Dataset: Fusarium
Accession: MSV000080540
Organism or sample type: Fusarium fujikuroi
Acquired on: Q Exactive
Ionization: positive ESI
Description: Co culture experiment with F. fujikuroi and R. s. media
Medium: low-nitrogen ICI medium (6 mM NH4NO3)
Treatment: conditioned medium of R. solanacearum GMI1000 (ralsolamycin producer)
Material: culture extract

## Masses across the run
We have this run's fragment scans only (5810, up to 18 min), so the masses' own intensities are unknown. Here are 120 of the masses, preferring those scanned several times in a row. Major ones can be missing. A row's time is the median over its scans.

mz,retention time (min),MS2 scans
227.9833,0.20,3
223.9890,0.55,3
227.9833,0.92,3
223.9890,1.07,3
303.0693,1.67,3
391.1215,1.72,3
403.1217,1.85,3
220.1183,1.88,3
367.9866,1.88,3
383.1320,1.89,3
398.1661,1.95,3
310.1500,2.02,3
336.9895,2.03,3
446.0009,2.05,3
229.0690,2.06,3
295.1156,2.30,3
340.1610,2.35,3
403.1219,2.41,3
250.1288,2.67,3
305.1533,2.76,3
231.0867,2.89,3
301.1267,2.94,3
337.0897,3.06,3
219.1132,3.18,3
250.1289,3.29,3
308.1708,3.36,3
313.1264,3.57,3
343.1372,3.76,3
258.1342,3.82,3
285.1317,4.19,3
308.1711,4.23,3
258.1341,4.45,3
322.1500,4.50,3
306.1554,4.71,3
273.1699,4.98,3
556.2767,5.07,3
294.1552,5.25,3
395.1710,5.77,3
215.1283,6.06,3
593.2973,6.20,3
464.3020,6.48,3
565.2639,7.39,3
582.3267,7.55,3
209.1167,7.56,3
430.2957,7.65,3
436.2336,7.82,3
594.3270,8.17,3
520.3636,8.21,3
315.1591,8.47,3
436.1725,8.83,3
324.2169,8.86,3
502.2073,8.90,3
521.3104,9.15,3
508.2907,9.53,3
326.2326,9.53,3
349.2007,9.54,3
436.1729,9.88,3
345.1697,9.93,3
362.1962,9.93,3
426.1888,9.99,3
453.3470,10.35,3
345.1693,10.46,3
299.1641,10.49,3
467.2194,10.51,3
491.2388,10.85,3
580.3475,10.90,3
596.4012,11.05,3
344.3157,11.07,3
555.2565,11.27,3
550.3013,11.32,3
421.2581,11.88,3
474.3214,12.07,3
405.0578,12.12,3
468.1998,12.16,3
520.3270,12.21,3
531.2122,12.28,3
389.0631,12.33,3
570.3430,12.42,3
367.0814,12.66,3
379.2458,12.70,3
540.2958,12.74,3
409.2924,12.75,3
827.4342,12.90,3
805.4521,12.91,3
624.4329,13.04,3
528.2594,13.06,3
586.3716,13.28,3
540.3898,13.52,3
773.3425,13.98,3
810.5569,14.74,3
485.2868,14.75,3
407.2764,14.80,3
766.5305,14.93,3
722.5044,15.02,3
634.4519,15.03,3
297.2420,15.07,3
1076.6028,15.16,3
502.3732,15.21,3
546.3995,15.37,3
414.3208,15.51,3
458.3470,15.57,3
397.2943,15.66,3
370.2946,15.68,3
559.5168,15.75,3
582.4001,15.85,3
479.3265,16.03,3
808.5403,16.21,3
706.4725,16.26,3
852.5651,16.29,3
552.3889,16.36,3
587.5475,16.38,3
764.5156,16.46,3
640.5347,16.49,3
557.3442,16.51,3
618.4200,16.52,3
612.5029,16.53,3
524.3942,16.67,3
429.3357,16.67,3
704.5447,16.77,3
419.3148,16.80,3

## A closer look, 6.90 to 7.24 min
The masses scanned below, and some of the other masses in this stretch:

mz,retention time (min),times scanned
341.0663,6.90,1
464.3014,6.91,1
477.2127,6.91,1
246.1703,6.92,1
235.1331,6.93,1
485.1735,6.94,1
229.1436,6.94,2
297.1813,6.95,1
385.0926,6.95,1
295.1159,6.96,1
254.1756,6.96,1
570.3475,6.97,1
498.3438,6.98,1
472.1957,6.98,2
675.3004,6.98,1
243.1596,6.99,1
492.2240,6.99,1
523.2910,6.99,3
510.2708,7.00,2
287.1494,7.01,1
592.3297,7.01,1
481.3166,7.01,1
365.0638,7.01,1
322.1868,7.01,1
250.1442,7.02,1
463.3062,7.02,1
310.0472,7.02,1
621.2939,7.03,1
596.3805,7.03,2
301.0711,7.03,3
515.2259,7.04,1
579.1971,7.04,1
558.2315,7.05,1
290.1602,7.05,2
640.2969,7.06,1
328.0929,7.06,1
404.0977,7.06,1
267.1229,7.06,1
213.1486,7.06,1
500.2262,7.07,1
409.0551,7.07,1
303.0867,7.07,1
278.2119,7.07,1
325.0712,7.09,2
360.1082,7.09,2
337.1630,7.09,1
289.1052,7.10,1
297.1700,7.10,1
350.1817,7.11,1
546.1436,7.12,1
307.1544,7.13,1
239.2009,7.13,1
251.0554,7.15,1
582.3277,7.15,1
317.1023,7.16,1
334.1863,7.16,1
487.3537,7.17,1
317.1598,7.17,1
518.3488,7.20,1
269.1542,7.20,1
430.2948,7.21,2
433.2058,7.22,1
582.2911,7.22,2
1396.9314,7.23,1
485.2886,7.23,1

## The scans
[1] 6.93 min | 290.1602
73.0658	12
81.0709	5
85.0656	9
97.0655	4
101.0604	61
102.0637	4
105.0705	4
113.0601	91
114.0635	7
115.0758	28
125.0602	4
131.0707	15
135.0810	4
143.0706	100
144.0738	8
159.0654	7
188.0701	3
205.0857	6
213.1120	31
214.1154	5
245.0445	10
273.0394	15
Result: Likely formula C13H20O6 ([M+NH4]+, ion C13H24NO6+).
Peaks:
  213.1120 = C11H17O4+ (loss of C2H7NO2)
  205.0857 = C12H13O3+
  159.0654 = C7H11O4+ (loss of C6H13NO2)
  143.0706 = C7H11O3+ (loss of C6H13NO3)
  131.0707 = C6H11O3+ (loss of C7H13NO3)
  125.0602 = C7H9O2+ (loss of C6H15NO4)
  115.0758 = C6H11O2+ (loss of C7H13NO4)
  113.0601 = C6H9O2+ (loss of C7H15NO4)
  101.0604 = C5H9O2+ (loss of C8H15NO4)
  97.0655 = C6H9O+ (loss of C7H15NO5)
  85.0656 = C5H9O+
  81.0709 = C6H9+
  73.0658 = C4H9O+

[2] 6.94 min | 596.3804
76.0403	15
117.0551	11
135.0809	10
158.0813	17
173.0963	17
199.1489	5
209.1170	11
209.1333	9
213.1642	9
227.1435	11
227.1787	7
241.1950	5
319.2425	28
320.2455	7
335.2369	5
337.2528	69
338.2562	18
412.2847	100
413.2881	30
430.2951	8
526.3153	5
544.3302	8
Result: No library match. No confident formula. By mass alone: 117.0551 C5H9O3+, 76.0403 C2H6NO2+.

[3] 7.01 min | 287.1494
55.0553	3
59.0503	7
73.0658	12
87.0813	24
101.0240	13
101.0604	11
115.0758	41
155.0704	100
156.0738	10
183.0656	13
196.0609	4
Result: Tentative composition C14H23O6+. A better scan would help confirm this.
Peaks:
  183.0656 = C9H11O4+ (loss of C5H12O2)
  155.0704 = C8H11O3+ (loss of C6H12O3)
  115.0758 = C6H11O2+ (loss of C8H12O4)
  101.0604 = C5H9O2+ (loss of C9H14O4)
  101.0240 = C4H5O3+ (loss of C10H18O3)
  87.0813 = C5H11O+
  73.0658 = C4H9O+
  59.0503 = C3H7O+

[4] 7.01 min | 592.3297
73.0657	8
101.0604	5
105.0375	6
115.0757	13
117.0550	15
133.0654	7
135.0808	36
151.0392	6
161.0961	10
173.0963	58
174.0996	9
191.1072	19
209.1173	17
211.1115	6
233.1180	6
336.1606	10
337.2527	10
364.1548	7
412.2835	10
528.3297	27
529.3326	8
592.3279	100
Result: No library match. Formula candidates: C32H50NO7S+, score 0.22. By mass alone: 117.0550 C5H9O3+, 101.0604 C5H9O2+, 73.0657 C4H9O+.

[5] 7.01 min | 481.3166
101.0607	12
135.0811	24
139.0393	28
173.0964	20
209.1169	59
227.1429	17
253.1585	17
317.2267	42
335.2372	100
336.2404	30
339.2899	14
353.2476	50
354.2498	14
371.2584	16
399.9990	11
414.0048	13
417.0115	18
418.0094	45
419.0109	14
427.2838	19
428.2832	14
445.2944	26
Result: Likely formula C27H44O7 ([M+H]+, ion C27H45O7+). Likely class: Steroids and steroid derivatives.
Peaks:
  445.2944 = C27H41O5+ (loss of 2 H2O)
  427.2838 = C27H39O4+ (loss of 3 H2O)
  371.2584 = C24H35O3+
  353.2476 = C24H33O2+
  339.2899 = C21H39O3+ (loss of C6H6O4)
  335.2372 = C24H31O+
  317.2267 = C24H29+
  253.1585 = C18H21O+
  227.1429 = C16H19O+
  209.1169 = C12H17O3+
  173.0964 = C12H13O+
  139.0393 = C7H7O3+
  101.0607 = C5H9O2+

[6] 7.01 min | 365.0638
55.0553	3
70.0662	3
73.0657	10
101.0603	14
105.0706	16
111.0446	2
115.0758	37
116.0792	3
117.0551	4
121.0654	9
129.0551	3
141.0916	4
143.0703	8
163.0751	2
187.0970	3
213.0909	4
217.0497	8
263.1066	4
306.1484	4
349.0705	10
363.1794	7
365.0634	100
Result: Tentative composition C18H14NaO7+. This ion alone may not settle the call.

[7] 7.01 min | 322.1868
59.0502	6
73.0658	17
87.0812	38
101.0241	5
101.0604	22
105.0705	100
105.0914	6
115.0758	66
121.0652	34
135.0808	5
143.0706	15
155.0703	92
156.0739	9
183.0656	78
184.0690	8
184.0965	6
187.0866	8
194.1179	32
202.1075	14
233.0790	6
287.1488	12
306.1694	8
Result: Tentative composition C14H28NO7+. A better scan would help confirm this.
Peaks:
  287.1488 = C14H23O6+ (loss of H2O + NH3)
  202.1075 = C9H16NO4+ (loss of C5H12O3)
  194.1179 = C11H16NO2+
  155.0703 = C8H11O3+
  143.0706 = C7H11O3+ (loss of C7H17NO4)
  115.0758 = C6H11O2+
  105.0914 = C5H13O2+
  105.0705 = C8H9+
  101.0604 = C5H9O2+
  101.0241 = C4H5O3+
  87.0812 = C5H11O+
  73.0658 = C4H9O+
  59.0502 = C3H7O+

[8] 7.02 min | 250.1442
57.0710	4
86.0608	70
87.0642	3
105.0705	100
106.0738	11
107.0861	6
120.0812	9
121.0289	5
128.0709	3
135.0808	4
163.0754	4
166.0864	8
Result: Tentative composition C14H20NO3+.
Peaks:
  166.0864 = C9H12NO2+ (loss of C5H8O)
  121.0289 = C7H5O2+ (loss of C7H15NO)
  120.0812 = C8H10N+ (loss of C6H10O3)
  107.0861 = C8H11+ (loss of C6H9NO3)
  105.0705 = C8H9+ (loss of C6H11NO3)
  86.0608 = C4H8NO+ (loss of C10H12O2)

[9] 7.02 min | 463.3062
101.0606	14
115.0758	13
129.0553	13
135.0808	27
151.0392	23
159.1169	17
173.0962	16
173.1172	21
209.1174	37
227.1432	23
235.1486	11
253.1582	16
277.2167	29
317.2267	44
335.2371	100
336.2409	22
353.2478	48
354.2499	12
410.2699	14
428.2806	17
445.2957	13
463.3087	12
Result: Composition C27H43O6+; not identified further. Likely class: Steroids and steroid derivatives.
Peaks:
  463.3087 = C27H43O6+ precursor
  445.2957 = C27H41O5+ (loss of H2O)
  353.2478 = C24H33O2+
  335.2371 = C24H31O+
  317.2267 = C24H29+
  277.2167 = C18H29O2+ (loss of C9H14O4)
  253.1582 = C18H21O+
  235.1486 = C18H19+
  227.1432 = C16H19O+
  209.1174 = C12H17O3+
  173.1172 = C9H17O3+
  173.0962 = C12H13O+
  159.1169 = C12H15+
  151.0392 = C8H7O3+
  129.0553 = C6H9O3+
  115.0758 = C6H11O2+
  101.0606 = C5H9O2+

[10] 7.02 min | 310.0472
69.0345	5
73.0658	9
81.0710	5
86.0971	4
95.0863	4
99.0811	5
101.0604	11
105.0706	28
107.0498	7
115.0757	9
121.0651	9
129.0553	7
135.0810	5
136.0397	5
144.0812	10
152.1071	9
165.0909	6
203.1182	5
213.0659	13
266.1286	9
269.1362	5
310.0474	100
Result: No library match. No confident formula. By mass alone: 144.0812 C10H10N+, 129.0553 C6H9O3+, 107.0498 C7H7O+, 105.0706 C8H9+, 101.0604 C5H9O2+, 99.0811 C6H11O+, 95.0863 C7H11+, 86.0971 C5H12N+, 81.0710 C6H9+, 73.0658 C4H9O+, 69.0345 C4H5O+.

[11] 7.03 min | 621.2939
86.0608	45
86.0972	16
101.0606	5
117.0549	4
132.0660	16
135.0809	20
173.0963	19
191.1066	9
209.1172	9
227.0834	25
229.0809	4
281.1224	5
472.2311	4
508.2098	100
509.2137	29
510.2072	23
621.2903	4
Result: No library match. No confident formula. By mass alone: 132.0660 C5H10NO3+, 86.0972 C5H12N+, 86.0608 C4H8NO+.

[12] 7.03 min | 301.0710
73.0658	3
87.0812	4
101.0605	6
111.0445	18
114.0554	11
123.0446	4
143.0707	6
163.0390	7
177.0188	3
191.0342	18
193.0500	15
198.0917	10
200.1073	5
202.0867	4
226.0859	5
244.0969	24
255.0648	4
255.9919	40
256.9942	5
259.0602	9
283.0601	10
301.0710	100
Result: Composition C16H13O6+; not identified further.

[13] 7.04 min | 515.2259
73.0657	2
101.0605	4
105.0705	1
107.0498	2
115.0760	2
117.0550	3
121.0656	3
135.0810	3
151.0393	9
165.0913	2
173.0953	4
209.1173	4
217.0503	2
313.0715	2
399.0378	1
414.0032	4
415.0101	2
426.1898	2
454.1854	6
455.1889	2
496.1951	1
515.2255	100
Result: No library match. No confident formula. By mass alone: 117.0550 C5H9O3+, 115.0760 C6H11O2+, 107.0498 C7H7O+, 105.0705 C8H9+, 101.0605 C5H9O2+, 73.0657 C4H9O+.

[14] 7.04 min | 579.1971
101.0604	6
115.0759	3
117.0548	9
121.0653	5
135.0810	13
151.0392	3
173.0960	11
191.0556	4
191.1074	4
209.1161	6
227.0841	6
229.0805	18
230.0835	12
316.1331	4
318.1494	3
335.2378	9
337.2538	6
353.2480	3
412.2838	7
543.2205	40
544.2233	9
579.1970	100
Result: Likely formula C27H37ClO10 ([M+Na]+, ion C27H37ClNaO10+).
Peaks:
  579.1970 = C27H37ClNaO10+ precursor
  543.2205 = C27H36NaO10+ (loss of HCl)
  337.2538 = C24H33O+
  335.2378 = C24H31O+
  316.1331 = C18H20O5+•
  209.1161 = C10H18NaO3+
  191.1074 = C12H15O2+
  191.0556 = C7H11O6+
  173.0960 = C12H13O+
  151.0392 = C8H7O3+
  117.0548 = C5H9O3+
  115.0759 = C6H11O2+
  101.0604 = C5H9O2+

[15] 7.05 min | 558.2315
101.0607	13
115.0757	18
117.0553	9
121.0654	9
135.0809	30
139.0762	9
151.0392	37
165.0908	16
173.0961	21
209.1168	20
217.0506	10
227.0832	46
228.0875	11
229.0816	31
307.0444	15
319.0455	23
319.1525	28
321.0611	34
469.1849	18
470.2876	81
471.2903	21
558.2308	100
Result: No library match. No confident formula. By mass alone: 117.0553 C5H9O3+, 115.0757 C6H11O2+, 101.0607 C5H9O2+.

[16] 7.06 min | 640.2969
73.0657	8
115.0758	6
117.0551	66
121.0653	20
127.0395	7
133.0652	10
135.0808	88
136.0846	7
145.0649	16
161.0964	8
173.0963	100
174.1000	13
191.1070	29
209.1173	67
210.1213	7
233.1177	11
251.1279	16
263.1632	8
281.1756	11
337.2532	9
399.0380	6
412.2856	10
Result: Likely formula C31H42O13 ([M+NH4]+, ion C31H46NO13+). Likely class: Benzene and substituted derivatives.
Peaks:
  412.2856 = C26H38NO3+
  337.2532 = C24H33O+
  281.1756 = C16H25O4+
  251.1279 = C14H19O4+
  233.1177 = C14H17O3+
  209.1173 = C12H17O3+
  191.1070 = C12H15O2+
  173.0963 = C12H13O+
  161.0964 = C11H13O+
  145.0649 = C10H9O+
  133.0652 = C9H9O+
  127.0395 = C6H7O3+
  117.0551 = C5H9O3+
  115.0758 = C6H11O2+
  73.0657 = C4H9O+

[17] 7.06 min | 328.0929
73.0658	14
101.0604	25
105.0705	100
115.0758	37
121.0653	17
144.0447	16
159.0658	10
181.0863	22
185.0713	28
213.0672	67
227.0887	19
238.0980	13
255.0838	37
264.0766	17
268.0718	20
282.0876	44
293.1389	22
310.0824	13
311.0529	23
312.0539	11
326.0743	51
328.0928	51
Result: Likely formula C16H13N3O5 ([M+H]+, ion C16H14N3O5+).
Peaks:
  328.0928 = C16H14N3O5+ precursor
  310.0824 = C16H12N3O4+ (loss of H2O)
  282.0876 = C15H12N3O3+ (loss of CH2O2)
  268.0718 = C14H10N3O3+ (loss of C2H4O2)
  264.0766 = C15H10N3O2+ (loss of CH2O2 + H2O)
  238.0980 = C14H12N3O+ (loss of C2H2O4)
  213.0672 = C12H9N2O2+ (loss of C4H5NO3)
  185.0713 = C11H9N2O+ (loss of C5H5NO4)
  144.0447 = C9H6NO+ (loss of C7H8N2O4)
  105.0705 = C8H9+

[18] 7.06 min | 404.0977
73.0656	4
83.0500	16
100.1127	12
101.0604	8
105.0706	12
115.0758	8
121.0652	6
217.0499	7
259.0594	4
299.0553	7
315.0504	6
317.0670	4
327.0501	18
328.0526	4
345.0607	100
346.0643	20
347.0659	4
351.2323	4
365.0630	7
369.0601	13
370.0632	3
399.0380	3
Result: Formula only (level 4): ion C19H18NO9+; adduct uncertain.
Peaks:
  369.0601 = C19H13O8+ (loss of H2O + NH3)
  345.0607 = C17H13O8+ (loss of C2H5NO)
  327.0501 = C17H11O7+ (loss of C2H7NO2)
  315.0504 = C16H11O7+ (loss of C3H7NO2)
  299.0553 = C16H11O6+ (loss of C3H7NO3)
  217.0499 = C12H9O4+ (loss of C7H9NO5)
  115.0758 = C6H11O2+
  105.0706 = C8H9+
  101.0604 = C5H9O2+
  83.0500 = C5H7O+
  73.0656 = C4H9O+

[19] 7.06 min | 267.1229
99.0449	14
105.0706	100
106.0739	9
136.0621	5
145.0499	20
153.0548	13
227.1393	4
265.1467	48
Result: Likely formula C14H18O5 ([M+H]+, ion C14H19O5+).
Peaks:
  153.0548 = C8H9O3+ (loss of C6H10O2)
  145.0499 = C6H9O4+ (loss of C8H10O)
  105.0706 = C8H9+ (loss of C6H10O5)
  99.0449 = C5H7O2+ (loss of C9H12O3)

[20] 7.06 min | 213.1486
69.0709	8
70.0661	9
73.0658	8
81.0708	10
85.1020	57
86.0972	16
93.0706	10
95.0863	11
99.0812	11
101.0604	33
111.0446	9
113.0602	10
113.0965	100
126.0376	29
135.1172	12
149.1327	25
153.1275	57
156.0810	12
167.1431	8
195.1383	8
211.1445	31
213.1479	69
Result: Precursor ion composition C12H21O3+; no structure assigned.
Peaks:
  195.1383 = C12H19O2+ (loss of H2O)
  167.1431 = C11H19O+ (loss of CH2O2)
  153.1275 = C10H17O+ (loss of C2H4O2)
  149.1327 = C11H17+ (loss of CH2O2 + H2O)
  135.1172 = C10H15+ (loss of C2H6O3)
  113.0965 = C7H13O+ (loss of C5H8O2)
  113.0602 = C6H9O2+ (loss of C6H12O)
  111.0446 = C6H7O2+ (loss of C6H14O)
  101.0604 = C5H9O2+ (loss of C7H12O)
  99.0812 = C6H11O+ (loss of C6H10O2)
  95.0863 = C7H11+ (loss of C5H10O3)
  93.0706 = C7H9+ (loss of C5H12O3)
  85.1020 = C6H13+ (loss of C6H8O3)
  81.0708 = C6H9+ (loss of C6H12O3)
  73.0658 = C4H9O+ (loss of C8H12O2)
  69.0709 = C5H9+ (loss of C7H12O3)

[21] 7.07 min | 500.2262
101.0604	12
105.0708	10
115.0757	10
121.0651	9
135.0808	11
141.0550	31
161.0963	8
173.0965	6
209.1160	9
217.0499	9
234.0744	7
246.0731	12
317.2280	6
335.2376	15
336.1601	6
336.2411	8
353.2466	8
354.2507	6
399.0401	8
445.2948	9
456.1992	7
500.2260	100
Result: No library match. No confident formula. By mass alone: 105.0708 C8H9+, 101.0604 C5H9O2+.

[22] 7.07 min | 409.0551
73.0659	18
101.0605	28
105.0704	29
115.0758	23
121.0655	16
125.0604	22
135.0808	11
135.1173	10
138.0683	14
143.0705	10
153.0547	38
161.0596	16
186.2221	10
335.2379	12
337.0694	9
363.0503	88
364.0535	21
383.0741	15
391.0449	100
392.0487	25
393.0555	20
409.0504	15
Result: Tentative composition C21H13O9+.

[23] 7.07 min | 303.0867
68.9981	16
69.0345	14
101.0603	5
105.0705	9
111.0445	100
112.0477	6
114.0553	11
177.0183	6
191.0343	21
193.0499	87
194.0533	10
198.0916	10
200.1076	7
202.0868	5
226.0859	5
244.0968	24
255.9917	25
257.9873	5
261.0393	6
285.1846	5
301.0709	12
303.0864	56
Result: Likely formula C16H14O6 ([M+H]+, ion C16H15O6+).
Peaks:
  303.0864 = C16H15O6+ precursor
  261.0393 = C13H9O6+ (loss of C3H6)
  193.0499 = C10H9O4+ (loss of C6H6O2)
  191.0343 = C10H7O4+ (loss of C6H8O2)
  177.0183 = C9H5O4+ (loss of C7H10O2)
  111.0445 = C6H7O2+ (loss of C10H8O4)
  105.0705 = C8H9+ (loss of C8H6O6)
  101.0603 = C5H9O2+
  69.0345 = C4H5O+
  68.9981 = C3HO2+

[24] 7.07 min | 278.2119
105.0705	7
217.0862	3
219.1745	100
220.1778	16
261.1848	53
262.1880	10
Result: Tentative composition C17H28NO2+.
Peaks:
  261.1848 = C17H25O2+ (loss of NH3)
  219.1745 = C15H23O+ (loss of C2H5NO)
  105.0705 = C8H9+ (loss of C9H19NO2)

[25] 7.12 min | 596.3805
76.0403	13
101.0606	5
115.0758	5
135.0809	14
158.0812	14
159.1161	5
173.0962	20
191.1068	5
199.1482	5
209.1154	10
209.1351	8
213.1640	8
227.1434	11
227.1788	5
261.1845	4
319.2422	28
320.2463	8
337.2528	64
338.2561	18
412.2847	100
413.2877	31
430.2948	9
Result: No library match. No confident formula. By mass alone: 76.0403 C2H6NO2+.

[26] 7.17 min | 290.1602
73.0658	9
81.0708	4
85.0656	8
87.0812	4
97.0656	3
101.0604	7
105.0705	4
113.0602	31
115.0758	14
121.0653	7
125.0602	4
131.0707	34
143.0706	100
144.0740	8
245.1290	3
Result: Likely formula C13H20O6 ([M+NH4]+, ion C13H24NO6+).
Peaks:
  143.0706 = C7H11O3+ (loss of C6H13NO3)
  131.0707 = C6H11O3+ (loss of C7H13NO3)
  115.0758 = C6H11O2+ (loss of C7H13NO4)
  113.0602 = C6H9O2+ (loss of C7H15NO4)
  105.0705 = C8H9+
  101.0604 = C5H9O2+ (loss of C8H15NO4)
  85.0656 = C5H9O+
  81.0708 = C6H9+
  73.0658 = C4H9O+

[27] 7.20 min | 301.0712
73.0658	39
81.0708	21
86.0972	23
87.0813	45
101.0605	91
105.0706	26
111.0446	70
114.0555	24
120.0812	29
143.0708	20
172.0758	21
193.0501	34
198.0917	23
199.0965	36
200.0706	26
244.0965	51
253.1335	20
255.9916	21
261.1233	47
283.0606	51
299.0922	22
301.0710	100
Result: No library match. Formula candidates: C14H15ClN2NaO2+, score 0.09. Neutral losses: H2O to 283.0606. By mass alone: 143.0708 C7H11O3+, 120.0812 C8H10N+, 114.0555 C5H8NO2+, 111.0446 C6H7O2+, 105.0706 C8H9+, 101.0605 C5H9O2+, 87.0813 C5H11O+, 86.0972 C5H12N+, 81.0708 C6H9+, 73.0658 C4H9O+.

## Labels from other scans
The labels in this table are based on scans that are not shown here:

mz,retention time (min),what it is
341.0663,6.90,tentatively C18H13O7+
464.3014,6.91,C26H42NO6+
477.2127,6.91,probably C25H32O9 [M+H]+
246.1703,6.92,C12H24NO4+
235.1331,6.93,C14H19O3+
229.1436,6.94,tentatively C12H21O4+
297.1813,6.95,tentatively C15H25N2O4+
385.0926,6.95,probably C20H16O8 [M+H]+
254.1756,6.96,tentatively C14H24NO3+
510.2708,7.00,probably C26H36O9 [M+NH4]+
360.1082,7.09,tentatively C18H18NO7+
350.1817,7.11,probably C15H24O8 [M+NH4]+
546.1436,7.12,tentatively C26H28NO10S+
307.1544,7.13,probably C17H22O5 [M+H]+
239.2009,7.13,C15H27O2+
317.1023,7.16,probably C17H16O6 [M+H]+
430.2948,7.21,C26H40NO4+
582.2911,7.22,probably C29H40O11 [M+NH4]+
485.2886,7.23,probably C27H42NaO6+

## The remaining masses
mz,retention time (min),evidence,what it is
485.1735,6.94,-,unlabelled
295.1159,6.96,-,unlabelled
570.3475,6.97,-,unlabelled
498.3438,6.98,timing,probably [M+NH4]+ of the molecule that gives 481.3166 (C27H44O7)
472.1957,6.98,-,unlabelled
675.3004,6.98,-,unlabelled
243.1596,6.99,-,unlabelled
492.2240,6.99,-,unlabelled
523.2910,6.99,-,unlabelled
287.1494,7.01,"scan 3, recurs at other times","tentatively C14H23O6+ (perhaps background, or a peak's tail)"
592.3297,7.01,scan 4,unlabelled
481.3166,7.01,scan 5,probably C27H44O7 [M+H]+
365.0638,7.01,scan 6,tentatively C18H14NaO7+
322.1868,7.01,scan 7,tentatively C14H28NO7+
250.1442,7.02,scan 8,tentatively C14H20NO3+
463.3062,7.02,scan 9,C27H43O6+
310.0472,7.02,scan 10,unlabelled
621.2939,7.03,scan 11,unlabelled
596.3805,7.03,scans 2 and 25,unlabelled
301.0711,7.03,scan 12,probably C16H13O6+
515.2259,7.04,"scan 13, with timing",probably [M+Na]+ of the molecule that gives 510.2708 (C26H36O9)
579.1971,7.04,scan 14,probably C27H37ClO10 [M+Na]+
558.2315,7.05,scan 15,unlabelled
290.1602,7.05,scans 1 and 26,probably C13H20O6 [M+NH4]+
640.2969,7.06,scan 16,probably C31H42O13 [M+NH4]+
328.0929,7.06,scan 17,probably C16H13N3O5 [M+H]+
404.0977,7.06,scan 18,C19H18NO9+
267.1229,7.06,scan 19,probably C14H18O5 [M+H]+
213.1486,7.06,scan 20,C12H21O3+
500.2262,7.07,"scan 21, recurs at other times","unlabelled (perhaps background, or a peak's tail)"
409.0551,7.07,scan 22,tentatively C21H13O9+
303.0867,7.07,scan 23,probably C16H14O6 [M+H]+
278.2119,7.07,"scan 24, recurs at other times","tentatively C17H28NO2+ (perhaps background, or a peak's tail)"
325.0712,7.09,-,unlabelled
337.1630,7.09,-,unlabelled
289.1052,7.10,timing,probably [M+Na]+ of the molecule that gives 267.1229 (C14H18O5)
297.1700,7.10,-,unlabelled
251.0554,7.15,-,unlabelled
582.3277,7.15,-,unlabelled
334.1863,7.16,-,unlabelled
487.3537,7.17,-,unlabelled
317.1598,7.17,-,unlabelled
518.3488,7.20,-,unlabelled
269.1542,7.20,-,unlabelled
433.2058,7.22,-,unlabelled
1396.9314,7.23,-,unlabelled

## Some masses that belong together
- At 7.00 min, 2 masses probably come from one molecule, C26H36O9: 510.2708 [M+NH4]+ and 515.2259 [M+Na]+.
- At 7.01 min, 2 masses probably come from one molecule, C27H44O7: 481.3166 [M+H]+ and 498.3438 [M+NH4]+.
- At 7.06 min, 2 masses probably come from one molecule, C14H18O5: 267.1229 [M+H]+ and 289.1052 [M+Na]+.